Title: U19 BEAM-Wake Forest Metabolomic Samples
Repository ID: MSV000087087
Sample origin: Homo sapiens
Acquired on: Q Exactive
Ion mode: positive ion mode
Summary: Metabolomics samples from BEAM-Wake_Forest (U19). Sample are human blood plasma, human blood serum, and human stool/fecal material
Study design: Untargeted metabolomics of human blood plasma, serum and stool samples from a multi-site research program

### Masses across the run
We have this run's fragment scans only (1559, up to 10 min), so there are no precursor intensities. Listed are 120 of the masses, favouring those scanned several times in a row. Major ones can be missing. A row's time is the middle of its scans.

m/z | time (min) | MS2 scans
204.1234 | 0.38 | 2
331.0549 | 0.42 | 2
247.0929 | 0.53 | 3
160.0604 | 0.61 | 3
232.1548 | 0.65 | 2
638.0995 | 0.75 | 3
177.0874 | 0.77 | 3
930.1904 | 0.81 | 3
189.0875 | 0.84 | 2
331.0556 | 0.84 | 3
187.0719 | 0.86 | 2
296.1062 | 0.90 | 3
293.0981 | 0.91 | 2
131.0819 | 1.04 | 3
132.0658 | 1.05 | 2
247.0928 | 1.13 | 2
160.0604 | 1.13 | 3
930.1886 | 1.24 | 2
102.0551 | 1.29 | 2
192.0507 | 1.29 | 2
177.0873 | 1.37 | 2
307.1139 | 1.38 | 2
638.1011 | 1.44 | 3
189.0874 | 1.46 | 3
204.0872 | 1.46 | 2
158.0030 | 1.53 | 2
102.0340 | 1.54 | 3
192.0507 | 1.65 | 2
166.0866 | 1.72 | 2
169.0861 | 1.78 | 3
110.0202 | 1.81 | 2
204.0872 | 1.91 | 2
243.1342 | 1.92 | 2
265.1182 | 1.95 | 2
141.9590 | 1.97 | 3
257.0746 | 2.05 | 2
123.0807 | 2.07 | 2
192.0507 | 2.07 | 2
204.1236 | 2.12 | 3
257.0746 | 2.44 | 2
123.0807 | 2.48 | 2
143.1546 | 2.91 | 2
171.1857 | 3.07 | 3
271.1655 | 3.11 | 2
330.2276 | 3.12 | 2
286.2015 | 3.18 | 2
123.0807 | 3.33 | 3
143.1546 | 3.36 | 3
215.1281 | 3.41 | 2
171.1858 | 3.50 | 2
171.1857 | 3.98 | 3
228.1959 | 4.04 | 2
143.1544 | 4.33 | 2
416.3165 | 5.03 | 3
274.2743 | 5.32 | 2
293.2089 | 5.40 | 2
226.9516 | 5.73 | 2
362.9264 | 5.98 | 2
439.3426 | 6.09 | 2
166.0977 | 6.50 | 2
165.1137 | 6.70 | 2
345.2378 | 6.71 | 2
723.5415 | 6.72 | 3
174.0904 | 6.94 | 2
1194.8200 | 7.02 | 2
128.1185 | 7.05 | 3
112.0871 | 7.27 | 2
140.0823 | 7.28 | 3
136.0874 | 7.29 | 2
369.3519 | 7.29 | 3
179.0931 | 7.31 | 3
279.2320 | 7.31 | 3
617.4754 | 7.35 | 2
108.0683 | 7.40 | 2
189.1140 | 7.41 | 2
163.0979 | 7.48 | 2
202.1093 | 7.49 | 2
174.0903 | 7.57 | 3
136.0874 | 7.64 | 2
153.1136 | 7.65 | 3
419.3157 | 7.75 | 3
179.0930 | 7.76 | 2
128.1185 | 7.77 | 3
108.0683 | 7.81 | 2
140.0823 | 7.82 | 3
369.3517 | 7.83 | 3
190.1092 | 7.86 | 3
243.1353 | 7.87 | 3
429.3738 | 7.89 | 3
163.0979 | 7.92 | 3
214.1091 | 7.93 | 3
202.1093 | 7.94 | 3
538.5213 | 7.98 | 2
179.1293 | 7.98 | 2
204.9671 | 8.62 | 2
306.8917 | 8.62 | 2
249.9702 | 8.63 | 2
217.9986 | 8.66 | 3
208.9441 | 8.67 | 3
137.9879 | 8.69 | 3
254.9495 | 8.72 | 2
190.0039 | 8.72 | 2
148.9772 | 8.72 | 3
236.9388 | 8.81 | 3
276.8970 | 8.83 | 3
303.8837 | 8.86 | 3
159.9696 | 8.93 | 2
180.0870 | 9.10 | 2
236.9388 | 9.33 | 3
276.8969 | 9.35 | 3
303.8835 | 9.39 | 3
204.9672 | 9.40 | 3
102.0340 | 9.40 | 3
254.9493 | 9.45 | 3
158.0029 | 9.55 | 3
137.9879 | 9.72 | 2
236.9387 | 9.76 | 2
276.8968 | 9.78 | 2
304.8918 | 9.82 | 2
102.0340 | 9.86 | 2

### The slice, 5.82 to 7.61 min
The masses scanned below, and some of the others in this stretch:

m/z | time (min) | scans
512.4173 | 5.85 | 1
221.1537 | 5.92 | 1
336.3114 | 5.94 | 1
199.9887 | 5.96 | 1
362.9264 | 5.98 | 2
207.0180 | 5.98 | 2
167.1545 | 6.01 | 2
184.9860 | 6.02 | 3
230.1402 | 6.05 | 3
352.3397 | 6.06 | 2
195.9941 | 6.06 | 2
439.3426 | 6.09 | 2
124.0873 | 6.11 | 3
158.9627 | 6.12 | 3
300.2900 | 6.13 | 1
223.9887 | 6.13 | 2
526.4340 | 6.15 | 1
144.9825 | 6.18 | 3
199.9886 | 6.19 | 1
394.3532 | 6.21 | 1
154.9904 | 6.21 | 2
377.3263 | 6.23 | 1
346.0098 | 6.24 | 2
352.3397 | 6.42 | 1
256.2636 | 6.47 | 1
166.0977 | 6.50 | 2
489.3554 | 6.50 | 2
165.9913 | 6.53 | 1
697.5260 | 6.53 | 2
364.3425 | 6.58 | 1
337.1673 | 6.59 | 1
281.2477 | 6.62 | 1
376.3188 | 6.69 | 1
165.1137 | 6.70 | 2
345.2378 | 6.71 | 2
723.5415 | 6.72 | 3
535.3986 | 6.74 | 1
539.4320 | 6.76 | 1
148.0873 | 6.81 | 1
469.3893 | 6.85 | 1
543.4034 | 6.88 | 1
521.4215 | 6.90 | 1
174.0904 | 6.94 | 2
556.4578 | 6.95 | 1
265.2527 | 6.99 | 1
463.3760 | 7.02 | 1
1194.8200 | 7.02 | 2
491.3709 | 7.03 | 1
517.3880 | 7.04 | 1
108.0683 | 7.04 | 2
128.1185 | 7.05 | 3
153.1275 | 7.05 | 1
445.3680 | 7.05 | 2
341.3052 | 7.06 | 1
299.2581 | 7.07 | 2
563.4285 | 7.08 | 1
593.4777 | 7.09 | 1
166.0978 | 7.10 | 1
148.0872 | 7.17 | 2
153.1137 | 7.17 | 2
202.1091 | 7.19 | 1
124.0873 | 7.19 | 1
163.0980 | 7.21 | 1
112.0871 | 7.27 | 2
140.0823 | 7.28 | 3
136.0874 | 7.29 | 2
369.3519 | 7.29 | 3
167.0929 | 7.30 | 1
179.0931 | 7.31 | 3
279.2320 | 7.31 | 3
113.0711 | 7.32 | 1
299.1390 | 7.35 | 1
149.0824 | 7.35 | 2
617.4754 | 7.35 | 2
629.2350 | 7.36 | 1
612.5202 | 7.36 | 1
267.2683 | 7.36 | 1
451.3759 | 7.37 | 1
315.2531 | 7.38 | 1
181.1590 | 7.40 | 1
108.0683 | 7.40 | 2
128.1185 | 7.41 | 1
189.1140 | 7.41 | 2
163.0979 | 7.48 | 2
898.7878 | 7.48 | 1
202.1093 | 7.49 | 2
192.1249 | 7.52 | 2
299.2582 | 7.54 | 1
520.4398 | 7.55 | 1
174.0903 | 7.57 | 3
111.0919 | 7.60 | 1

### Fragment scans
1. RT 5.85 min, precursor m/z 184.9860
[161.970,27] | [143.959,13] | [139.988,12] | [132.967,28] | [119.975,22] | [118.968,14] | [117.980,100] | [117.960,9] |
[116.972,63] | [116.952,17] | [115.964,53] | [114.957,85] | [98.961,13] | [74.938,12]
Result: Likely inorganic or metal-containing ion. Confidence 0.80.

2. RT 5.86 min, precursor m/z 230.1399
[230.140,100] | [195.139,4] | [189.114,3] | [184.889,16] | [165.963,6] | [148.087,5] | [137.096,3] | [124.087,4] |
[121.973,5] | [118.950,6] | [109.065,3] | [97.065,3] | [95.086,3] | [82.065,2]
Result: Tentative composition C12H16N5+. This scan alone may not settle the call.

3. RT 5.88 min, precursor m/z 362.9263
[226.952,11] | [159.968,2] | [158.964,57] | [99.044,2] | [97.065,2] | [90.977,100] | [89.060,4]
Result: Likely salt cluster ion. Confidence 0.94.

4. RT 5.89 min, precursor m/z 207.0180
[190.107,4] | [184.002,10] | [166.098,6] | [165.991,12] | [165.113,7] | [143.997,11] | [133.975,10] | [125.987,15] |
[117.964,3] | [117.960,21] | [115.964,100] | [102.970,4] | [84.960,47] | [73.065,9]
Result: Likely inorganic or metal-containing ion. Confidence 0.80.

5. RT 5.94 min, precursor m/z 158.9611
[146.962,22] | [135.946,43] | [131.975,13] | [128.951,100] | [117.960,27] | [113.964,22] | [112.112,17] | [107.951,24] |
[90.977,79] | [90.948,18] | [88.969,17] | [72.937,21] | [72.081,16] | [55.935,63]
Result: Likely inorganic or metal-containing ion. Confidence 0.80.

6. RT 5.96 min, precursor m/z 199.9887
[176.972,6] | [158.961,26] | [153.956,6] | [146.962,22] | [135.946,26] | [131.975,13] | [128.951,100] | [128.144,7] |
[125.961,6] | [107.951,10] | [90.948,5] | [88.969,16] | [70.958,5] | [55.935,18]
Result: Likely inorganic or metal-containing ion. Confidence 0.80.

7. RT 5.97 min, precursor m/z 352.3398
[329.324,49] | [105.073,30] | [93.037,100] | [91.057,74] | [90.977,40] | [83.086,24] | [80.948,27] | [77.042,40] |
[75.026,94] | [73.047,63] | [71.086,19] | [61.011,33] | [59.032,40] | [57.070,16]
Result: Small ions: 83.086 C6H11+, 71.086 C5H11+, 57.070 C4H9+.

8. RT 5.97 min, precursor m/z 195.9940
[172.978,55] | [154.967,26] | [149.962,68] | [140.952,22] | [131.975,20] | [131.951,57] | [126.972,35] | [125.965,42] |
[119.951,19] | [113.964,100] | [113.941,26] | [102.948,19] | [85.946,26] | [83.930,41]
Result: Likely inorganic or metal-containing ion. Confidence 0.80.

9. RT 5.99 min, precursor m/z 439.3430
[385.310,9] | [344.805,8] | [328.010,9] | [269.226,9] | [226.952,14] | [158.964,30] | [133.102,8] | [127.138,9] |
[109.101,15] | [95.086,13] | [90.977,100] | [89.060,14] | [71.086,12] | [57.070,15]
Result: Small ions: 133.102 C10H13+, 109.101 C8H13+, 95.086 C7H11+, 89.060 C4H9O2+, 71.086 C5H11+, 57.070 C4H9+.

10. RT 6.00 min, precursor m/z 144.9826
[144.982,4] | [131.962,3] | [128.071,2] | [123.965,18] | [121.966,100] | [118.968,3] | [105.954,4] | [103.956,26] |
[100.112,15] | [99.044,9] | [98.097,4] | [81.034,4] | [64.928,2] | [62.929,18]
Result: Likely inorganic or metal-containing ion. Confidence 0.80.

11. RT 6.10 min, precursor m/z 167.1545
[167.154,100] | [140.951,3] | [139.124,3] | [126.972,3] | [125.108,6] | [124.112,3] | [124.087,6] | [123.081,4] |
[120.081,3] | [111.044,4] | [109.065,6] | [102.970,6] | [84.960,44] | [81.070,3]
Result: Tentative composition C10H19N2+. The call may need more than this one scan.

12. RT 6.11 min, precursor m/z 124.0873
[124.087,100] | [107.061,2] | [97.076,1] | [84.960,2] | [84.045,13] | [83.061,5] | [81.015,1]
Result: Tentative composition C6H10N3+.

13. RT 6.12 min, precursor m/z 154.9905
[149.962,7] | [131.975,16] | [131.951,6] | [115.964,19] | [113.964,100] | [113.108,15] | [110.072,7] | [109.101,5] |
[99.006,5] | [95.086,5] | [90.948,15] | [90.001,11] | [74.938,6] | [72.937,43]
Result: Likely inorganic or metal-containing ion. Confidence 0.80.

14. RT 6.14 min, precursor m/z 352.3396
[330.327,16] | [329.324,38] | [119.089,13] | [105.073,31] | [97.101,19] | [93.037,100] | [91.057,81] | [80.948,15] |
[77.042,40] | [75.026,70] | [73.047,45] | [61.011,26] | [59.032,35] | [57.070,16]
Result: Small ions: 97.101 C7H13+, 57.070 C4H9+.

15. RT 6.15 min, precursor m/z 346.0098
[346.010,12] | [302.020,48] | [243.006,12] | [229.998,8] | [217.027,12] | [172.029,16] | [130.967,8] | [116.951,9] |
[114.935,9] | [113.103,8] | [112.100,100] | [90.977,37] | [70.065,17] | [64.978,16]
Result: Reads as iron adduct ion (FeC10H14N2O8+). This scan alone may not settle the call. Confidence 0.70.

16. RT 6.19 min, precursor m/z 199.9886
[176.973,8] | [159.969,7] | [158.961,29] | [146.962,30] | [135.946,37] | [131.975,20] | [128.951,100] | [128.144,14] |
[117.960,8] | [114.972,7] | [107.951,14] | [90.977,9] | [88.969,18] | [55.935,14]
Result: Likely inorganic or metal-containing ion. Confidence 0.80.

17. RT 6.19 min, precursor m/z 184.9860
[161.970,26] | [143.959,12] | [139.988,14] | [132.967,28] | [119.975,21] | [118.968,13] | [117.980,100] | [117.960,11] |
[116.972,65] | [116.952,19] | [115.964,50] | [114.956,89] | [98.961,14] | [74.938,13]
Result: Likely inorganic or metal-containing ion. Confidence 0.80.

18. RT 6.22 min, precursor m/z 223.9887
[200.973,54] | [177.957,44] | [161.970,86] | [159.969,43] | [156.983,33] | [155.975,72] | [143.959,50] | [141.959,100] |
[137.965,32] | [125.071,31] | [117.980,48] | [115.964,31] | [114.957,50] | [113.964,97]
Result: Likely inorganic or metal-containing ion. Confidence 0.80.

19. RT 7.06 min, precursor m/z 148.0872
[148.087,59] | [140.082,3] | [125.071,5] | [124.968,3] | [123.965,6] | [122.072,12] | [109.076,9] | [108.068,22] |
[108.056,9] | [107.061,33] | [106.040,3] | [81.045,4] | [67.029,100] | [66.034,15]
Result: Composition C8H10N3+; not identified further. Confidence 1.00.
Fragment ions: 148.087: precursor | 122.072: C6H8N3+ | 109.076: C6H9N2+ | 108.068: C6H8N2+• | 108.056: C5H6N3+ | 107.061: C6H7N2+ | 67.029: C3H3N2+ | 66.034: C4H4N+

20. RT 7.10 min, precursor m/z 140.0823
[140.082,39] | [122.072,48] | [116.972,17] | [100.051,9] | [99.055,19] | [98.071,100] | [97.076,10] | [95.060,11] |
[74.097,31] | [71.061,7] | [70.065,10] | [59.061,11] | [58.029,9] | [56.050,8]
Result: C6H10N3O+; most likely C6H9N3O as [M+H]+. No structure assigned. Confidence 0.94. Class: Organonitrogen compounds.
Fragment ions: 140.082: precursor | 122.072: C6H8N3+ | 100.051: C3H6N3O+ | 99.055: C4H7N2O+ | 98.071: C4H8N3+ | 97.076: C5H9N2+ | 95.060: C5H7N2+ | 71.061: C3H7N2+ | 70.065: C4H8N+ | 59.061: C2H7N2+ | 58.029: C2H4NO+ | 56.050: C3H6N+

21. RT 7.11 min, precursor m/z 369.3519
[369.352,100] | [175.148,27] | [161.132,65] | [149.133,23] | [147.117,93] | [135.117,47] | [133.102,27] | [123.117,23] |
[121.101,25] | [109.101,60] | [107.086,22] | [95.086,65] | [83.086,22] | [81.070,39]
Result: Composition C27H45+; not identified further. Confidence 1.00.
Fragment ions: 369.352: precursor | 175.148: C13H19+ | 161.132: C12H17+ | 149.133: C11H17+ | 147.117: C11H15+ | 135.117: C10H15+ | 133.102: C10H13+ | 123.117: C9H15+ | 121.101: C9H13+ | 109.101: C8H13+ | 107.086: C8H11+ | 95.086: C7H11+ | 83.086: C6H11+ | 81.070: C6H9+

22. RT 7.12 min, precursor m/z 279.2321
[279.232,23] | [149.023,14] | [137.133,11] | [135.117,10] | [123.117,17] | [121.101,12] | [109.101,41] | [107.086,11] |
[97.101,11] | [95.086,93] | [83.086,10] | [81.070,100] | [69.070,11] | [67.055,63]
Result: Composition C18H31O2+; not identified further. Confidence 1.00. Class: Fatty Acyls.
Fragment ions: 279.232: precursor | 137.133: C10H17+ | 135.117: C10H15+ | 123.117: C9H15+ | 121.101: C9H13+ | 109.101: C8H13+ | 107.086: C8H11+ | 97.101: C7H13+ | 95.086: C7H11+ | 83.086: C6H11+ | 81.070: C6H9+ | 69.070: C5H9+ | 67.055: C5H7+

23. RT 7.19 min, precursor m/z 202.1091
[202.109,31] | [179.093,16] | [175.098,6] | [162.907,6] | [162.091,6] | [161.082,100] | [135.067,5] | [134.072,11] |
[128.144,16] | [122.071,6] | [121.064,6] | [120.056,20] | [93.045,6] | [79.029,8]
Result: Composition C10H12N5+; not identified further. Confidence 0.98.
Fragment ions: 202.109: precursor | 175.098: C9H11N4+ | 161.082: C8H9N4+ | 135.067: C6H7N4+ | 134.072: C7H8N3+ | 122.071: C6H8N3+ | 120.056: C6H6N3+ | 93.045: C5H5N2+ | 79.029: C4H3N2+

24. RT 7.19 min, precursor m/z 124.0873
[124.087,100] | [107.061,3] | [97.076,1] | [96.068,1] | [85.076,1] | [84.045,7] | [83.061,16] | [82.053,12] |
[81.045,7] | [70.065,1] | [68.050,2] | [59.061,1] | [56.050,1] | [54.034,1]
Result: Composition C6H10N3+; not identified further. Confidence 1.00.
Fragment ions: 124.087: precursor | 107.061: C6H7N2+ | 97.076: C5H9N2+ | 85.076: C4H9N2+ | 83.061: C4H7N2+ | 81.045: C4H5N2+ | 70.065: C4H8N+ | 68.050: C4H6N+ | 59.061: C2H7N2+ | 56.050: C3H6N+ | 54.034: C3H4N+

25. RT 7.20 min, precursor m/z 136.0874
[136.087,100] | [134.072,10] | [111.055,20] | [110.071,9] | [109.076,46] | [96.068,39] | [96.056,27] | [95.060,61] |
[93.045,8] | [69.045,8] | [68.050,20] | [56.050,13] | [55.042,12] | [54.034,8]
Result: Composition C7H10N3+; not identified further. Confidence 0.94.
Fragment ions: 136.087: precursor | 110.071: C5H8N3+ | 109.076: C6H9N2+ | 96.056: C4H6N3+ | 95.060: C5H7N2+ | 93.045: C5H5N2+ | 69.045: C3H5N2+ | 68.050: C4H6N+ | 56.050: C3H6N+ | 54.034: C3H4N+

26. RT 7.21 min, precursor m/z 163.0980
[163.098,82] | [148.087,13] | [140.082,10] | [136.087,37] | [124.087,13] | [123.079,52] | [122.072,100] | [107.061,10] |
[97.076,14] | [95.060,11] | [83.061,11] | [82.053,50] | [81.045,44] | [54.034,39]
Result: Composition C8H11N4+; not identified further. Confidence 1.00.
Fragment ions: 163.098: precursor | 136.087: C7H10N3+ | 124.087: C6H10N3+ | 123.079: C6H9N3+• | 122.072: C6H8N3+ | 107.061: C6H7N2+ | 97.076: C5H9N2+ | 95.060: C5H7N2+ | 83.061: C4H7N2+ | 81.045: C4H5N2+ | 54.034: C3H4N+

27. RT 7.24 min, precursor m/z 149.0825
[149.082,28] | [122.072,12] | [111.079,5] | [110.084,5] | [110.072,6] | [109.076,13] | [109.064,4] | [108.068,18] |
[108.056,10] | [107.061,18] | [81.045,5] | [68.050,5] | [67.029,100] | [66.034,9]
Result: Composition C7H9N4+; not identified further. Confidence 1.00.
Fragment ions: 149.082: precursor | 122.072: C6H8N3+ | 110.072: C5H8N3+ | 109.076: C6H9N2+ | 108.068: C6H8N2+• | 108.056: C5H6N3+ | 107.061: C6H7N2+ | 81.045: C4H5N2+ | 68.050: C4H6N+ | 67.029: C3H3N2+ | 66.034: C4H4N+

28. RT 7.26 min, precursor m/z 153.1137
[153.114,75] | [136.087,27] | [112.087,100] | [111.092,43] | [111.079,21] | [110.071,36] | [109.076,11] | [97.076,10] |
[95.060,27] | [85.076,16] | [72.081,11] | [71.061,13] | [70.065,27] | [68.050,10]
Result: Composition C7H13N4+; not identified further. Confidence 1.00.
Fragment ions: 153.114: precursor | 136.087: C7H10N3+ | 112.087: C5H10N3+ | 111.092: C6H11N2+ | 110.071: C5H8N3+ | 109.076: C6H9N2+ | 97.076: C5H9N2+ | 95.060: C5H7N2+ | 85.076: C4H9N2+ | 72.081: C4H10N+ | 71.061: C3H7N2+ | 70.065: C4H8N+ | 68.050: C4H6N+

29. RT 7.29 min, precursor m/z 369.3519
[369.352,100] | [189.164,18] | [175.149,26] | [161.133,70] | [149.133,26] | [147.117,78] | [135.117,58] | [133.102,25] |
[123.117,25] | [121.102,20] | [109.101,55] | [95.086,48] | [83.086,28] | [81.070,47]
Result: Composition C27H45+; not identified further. Confidence 1.00. Class: Steroids and steroid derivatives.
Fragment ions: 369.352: precursor | 189.164: C14H21+ | 175.149: C13H19+ | 161.133: C12H17+ | 149.133: C11H17+ | 147.117: C11H15+ | 135.117: C10H15+ | 133.102: C10H13+ | 123.117: C9H15+ | 121.102: C9H13+ | 109.101: C8H13+ | 95.086: C7H11+ | 83.086: C6H11+ | 81.070: C6H9+

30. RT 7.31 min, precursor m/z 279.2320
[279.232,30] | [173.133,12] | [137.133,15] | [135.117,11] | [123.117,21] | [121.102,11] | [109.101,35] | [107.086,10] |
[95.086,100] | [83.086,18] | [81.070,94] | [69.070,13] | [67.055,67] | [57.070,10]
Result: Composition C18H31O2+; not identified further. Confidence 1.00. Class: Fatty Acyls.
Fragment ions: 279.232: precursor | 137.133: C10H17+ | 135.117: C10H15+ | 123.117: C9H15+ | 121.102: C9H13+ | 109.101: C8H13+ | 107.086: C8H11+ | 95.086: C7H11+ | 83.086: C6H11+ | 81.070: C6H9+ | 69.070: C5H9+ | 67.055: C5H7+ | 57.070: C4H9+

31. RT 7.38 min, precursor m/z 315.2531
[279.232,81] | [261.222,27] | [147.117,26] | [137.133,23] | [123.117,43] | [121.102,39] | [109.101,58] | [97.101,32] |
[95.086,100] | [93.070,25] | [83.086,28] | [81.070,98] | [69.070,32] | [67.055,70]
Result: Tentatively the lipid FA 18:1;O2 (C18H34O4, [M+H]+). Confidence 0.53.
Fragment ions: 279.232: C18H31O2+ | 261.222: C18H29O+ | 147.117: C11H15+ | 137.133: C10H17+ | 123.117: C9H15+ | 121.102: C9H13+ | 109.101: C8H13+ | 97.101: C7H13+ | 95.086: C7H11+ | 93.070: C7H9+ | 83.086: C6H11+ | 81.070: C6H9+ | 69.070: C5H9+ | 67.055: C5H7+

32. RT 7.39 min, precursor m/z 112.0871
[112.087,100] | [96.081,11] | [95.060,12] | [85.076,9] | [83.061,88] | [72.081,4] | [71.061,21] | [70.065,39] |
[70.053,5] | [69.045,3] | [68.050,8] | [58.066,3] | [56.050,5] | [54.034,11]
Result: Composition C5H10N3+; not identified further. Confidence 1.00.
Fragment ions: 112.087: precursor | 95.060: C5H7N2+ | 85.076: C4H9N2+ | 83.061: C4H7N2+ | 72.081: C4H10N+ | 71.061: C3H7N2+ | 70.065: C4H8N+ | 68.050: C4H6N+ | 56.050: C3H6N+ | 54.034: C3H4N+

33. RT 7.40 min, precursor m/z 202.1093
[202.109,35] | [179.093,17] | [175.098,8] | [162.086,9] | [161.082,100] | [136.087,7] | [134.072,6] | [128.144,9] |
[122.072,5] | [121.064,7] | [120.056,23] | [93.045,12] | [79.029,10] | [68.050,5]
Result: Composition C10H12N5+; not identified further. Confidence 0.99.
Fragment ions: 202.109: precursor | 175.098: C9H11N4+ | 161.082: C8H9N4+ | 136.087: C7H10N3+ | 134.072: C7H8N3+ | 122.072: C6H8N3+ | 120.056: C6H6N3+ | 93.045: C5H5N2+ | 79.029: C4H3N2+ | 68.050: C4H6N+

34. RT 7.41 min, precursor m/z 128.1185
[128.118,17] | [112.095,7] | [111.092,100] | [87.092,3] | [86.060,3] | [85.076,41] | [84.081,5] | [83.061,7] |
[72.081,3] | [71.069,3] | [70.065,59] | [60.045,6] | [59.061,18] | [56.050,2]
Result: Composition C6H14N3+; not identified further. Confidence 1.00.
Fragment ions: 128.118: precursor | 111.092: C6H11N2+ | 85.076: C4H9N2+ | 84.081: C5H10N+ | 83.061: C4H7N2+ | 70.065: C4H8N+ | 59.061: C2H7N2+
Structure candidates for C6H13N3 [M+H]+, most likely first: 2-(2-methyl-4,5-dihydroimidazol-1-yl)ethanamine, CC1=NCCN1CCN: 10% | none of these: 90%

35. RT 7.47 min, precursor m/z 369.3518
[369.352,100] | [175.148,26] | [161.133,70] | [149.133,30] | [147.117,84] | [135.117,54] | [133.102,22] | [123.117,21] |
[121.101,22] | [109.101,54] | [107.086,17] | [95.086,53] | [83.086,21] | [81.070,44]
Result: Composition C27H45+; not identified further. Confidence 1.00.
Fragment ions: 369.352: precursor | 175.148: C13H19+ | 161.133: C12H17+ | 149.133: C11H17+ | 147.117: C11H15+ | 135.117: C10H15+ | 133.102: C10H13+ | 123.117: C9H15+ | 121.101: C9H13+ | 109.101: C8H13+ | 107.086: C8H11+ | 95.086: C7H11+ | 83.086: C6H11+ | 81.070: C6H9+

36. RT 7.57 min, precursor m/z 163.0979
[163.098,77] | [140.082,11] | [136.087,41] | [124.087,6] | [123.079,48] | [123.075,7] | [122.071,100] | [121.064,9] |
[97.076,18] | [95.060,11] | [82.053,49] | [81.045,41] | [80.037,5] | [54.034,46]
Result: Composition C8H11N4+; not identified further. Confidence 1.00.
Fragment ions: 163.098: precursor | 136.087: C7H10N3+ | 124.087: C6H10N3+ | 123.079: C6H9N3+• | 122.071: C6H8N3+ | 97.076: C5H9N2+ | 95.060: C5H7N2+ | 81.045: C4H5N2+ | 54.034: C3H4N+

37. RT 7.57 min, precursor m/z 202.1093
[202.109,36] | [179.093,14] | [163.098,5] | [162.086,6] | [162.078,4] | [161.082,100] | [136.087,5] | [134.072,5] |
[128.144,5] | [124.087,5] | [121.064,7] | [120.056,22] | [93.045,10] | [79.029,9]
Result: Composition C10H12N5+; not identified further. Confidence 0.99.
Fragment ions: 202.109: precursor | 163.098: C8H11N4+ | 162.078: C7H8N5+ | 161.082: C8H9N4+ | 136.087: C7H10N3+ | 134.072: C7H8N3+ | 124.087: C6H10N3+ | 120.056: C6H6N3+ | 93.045: C5H5N2+ | 79.029: C4H3N2+

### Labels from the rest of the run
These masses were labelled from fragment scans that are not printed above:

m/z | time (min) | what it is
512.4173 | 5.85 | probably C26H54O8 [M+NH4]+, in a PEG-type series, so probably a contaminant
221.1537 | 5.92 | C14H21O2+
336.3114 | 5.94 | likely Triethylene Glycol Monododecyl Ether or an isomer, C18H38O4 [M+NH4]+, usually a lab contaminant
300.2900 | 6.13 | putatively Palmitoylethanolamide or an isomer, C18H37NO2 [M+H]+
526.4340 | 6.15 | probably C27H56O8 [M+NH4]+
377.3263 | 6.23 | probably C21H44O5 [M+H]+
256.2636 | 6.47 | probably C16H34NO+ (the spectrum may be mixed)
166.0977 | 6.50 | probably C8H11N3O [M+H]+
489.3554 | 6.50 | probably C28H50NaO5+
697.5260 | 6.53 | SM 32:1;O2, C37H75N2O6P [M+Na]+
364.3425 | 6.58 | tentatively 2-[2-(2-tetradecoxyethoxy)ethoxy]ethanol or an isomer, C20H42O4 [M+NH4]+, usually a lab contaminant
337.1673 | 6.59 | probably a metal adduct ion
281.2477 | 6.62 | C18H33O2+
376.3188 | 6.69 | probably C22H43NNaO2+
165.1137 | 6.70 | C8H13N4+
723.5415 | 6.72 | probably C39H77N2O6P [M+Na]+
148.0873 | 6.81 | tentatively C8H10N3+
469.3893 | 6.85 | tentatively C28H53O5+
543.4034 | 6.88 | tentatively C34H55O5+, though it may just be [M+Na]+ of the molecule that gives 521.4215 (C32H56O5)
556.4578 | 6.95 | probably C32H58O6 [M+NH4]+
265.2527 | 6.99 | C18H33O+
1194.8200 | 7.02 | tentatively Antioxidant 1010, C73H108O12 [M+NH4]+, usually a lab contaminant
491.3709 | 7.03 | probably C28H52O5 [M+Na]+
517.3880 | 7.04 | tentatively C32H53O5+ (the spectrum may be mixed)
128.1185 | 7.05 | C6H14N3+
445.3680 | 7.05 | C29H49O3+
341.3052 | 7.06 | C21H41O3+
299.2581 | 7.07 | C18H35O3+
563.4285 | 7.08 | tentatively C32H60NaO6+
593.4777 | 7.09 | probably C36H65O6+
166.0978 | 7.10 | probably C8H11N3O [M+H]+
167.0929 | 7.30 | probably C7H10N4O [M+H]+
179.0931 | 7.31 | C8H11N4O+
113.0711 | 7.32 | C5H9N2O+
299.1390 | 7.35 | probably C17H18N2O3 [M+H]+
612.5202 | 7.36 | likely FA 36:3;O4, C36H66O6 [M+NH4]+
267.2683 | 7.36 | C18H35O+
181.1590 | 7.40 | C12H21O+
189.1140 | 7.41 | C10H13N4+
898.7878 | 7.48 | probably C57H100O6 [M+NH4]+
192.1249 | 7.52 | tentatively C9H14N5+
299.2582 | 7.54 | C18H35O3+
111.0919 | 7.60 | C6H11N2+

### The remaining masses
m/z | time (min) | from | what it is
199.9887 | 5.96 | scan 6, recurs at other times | probably an inorganic or metal-containing ion (perhaps background, or a peak's tail)
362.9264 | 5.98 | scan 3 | probably a salt cluster ion
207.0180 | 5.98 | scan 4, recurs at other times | probably an inorganic or metal-containing ion (perhaps background, or a peak's tail)
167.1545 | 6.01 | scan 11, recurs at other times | tentatively C10H19N2+ (perhaps background, or a peak's tail)
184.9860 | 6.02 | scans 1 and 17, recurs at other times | probably an inorganic or metal-containing ion (perhaps background, or a peak's tail)
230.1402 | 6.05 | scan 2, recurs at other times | tentatively C12H16N5+ (perhaps background, or a peak's tail)
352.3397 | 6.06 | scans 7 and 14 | no label
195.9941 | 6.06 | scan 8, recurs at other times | probably an inorganic or metal-containing ion (perhaps background, or a peak's tail)
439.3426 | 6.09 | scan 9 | no label
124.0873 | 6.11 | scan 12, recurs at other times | tentatively C6H10N3+ (perhaps background, or a peak's tail)
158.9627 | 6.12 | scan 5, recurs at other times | probably an inorganic or metal-containing ion (perhaps background, or a peak's tail)
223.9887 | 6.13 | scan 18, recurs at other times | probably an inorganic or metal-containing ion (perhaps background, or a peak's tail)
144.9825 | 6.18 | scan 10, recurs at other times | probably an inorganic or metal-containing ion (perhaps background, or a peak's tail)
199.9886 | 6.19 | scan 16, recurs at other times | probably an inorganic or metal-containing ion (perhaps background, or a peak's tail)
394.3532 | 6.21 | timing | probably [M+NH4]+ of the molecule that gives 377.3263 (C21H44O5)
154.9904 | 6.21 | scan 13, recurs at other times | probably an inorganic or metal-containing ion (perhaps background, or a peak's tail)
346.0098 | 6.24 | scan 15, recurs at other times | probably an iron adduct ion (perhaps background, or a peak's tail)
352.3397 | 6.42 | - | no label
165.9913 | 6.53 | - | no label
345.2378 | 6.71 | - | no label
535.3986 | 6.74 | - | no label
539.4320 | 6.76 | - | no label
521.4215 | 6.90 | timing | probably [M+H-H2O]+ of the molecule that gives 556.4578 (C32H58O6)
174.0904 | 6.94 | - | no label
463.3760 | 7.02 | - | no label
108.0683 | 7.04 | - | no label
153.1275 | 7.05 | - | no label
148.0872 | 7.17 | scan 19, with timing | probably [M+H-H2O]+ of the molecule that gives 166.0978 (C8H11N3O)
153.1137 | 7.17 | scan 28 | C7H13N4+
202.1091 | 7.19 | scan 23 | C10H12N5+
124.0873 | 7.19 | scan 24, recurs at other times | C6H10N3+ (perhaps background, or a peak's tail)
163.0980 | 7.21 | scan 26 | C8H11N4+
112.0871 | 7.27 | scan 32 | C5H10N3+
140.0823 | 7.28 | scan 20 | probably C6H9N3O [M+H]+
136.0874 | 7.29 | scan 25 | C7H10N3+
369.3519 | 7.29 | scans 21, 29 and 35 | C27H45+
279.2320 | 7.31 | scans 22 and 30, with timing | probably [M+H-2H2O]+ of the molecule that gives 315.2531 (tentatively FA 18:1;O2)
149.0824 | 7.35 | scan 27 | C7H9N4+
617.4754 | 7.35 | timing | probably [M+Na]+ of the molecule that gives 612.5202 (likely FA 36:3;O4)
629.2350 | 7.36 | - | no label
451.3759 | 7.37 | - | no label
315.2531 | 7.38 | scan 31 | tentatively FA 18:1;O2, C18H34O4 [M+H]+
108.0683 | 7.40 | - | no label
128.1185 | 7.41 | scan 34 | C6H14N3+
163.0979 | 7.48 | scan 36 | C8H11N4+
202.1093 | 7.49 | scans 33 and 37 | C10H12N5+
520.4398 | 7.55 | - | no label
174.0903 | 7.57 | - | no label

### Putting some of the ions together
- At 6.23 min, 2 masses probably come from one molecule, C21H44O5: 377.3263 [M+H]+ and 394.3532 [M+NH4]+.
- At 6.95 min, 2 masses probably come from one molecule, C32H58O6: 556.4578 [M+NH4]+ and 521.4215 [M+H-H2O]+.
- At 7.10 min, 2 masses probably come from one molecule, C8H11N3O: 166.0978 [M+H]+ and 148.0872 [M+H-H2O]+.
- At 7.36 min, 2 masses probably come from one molecule, likely FA 36:3;O4 (C36H66O6): 612.5202 [M+NH4]+ and 617.4754 [M+Na]+.
- At 7.38 min, 2 masses probably come from one molecule, tentatively FA 18:1;O2 (C18H34O4): 315.2531 [M+H]+ and 279.2320 [M+H-2H2O]+.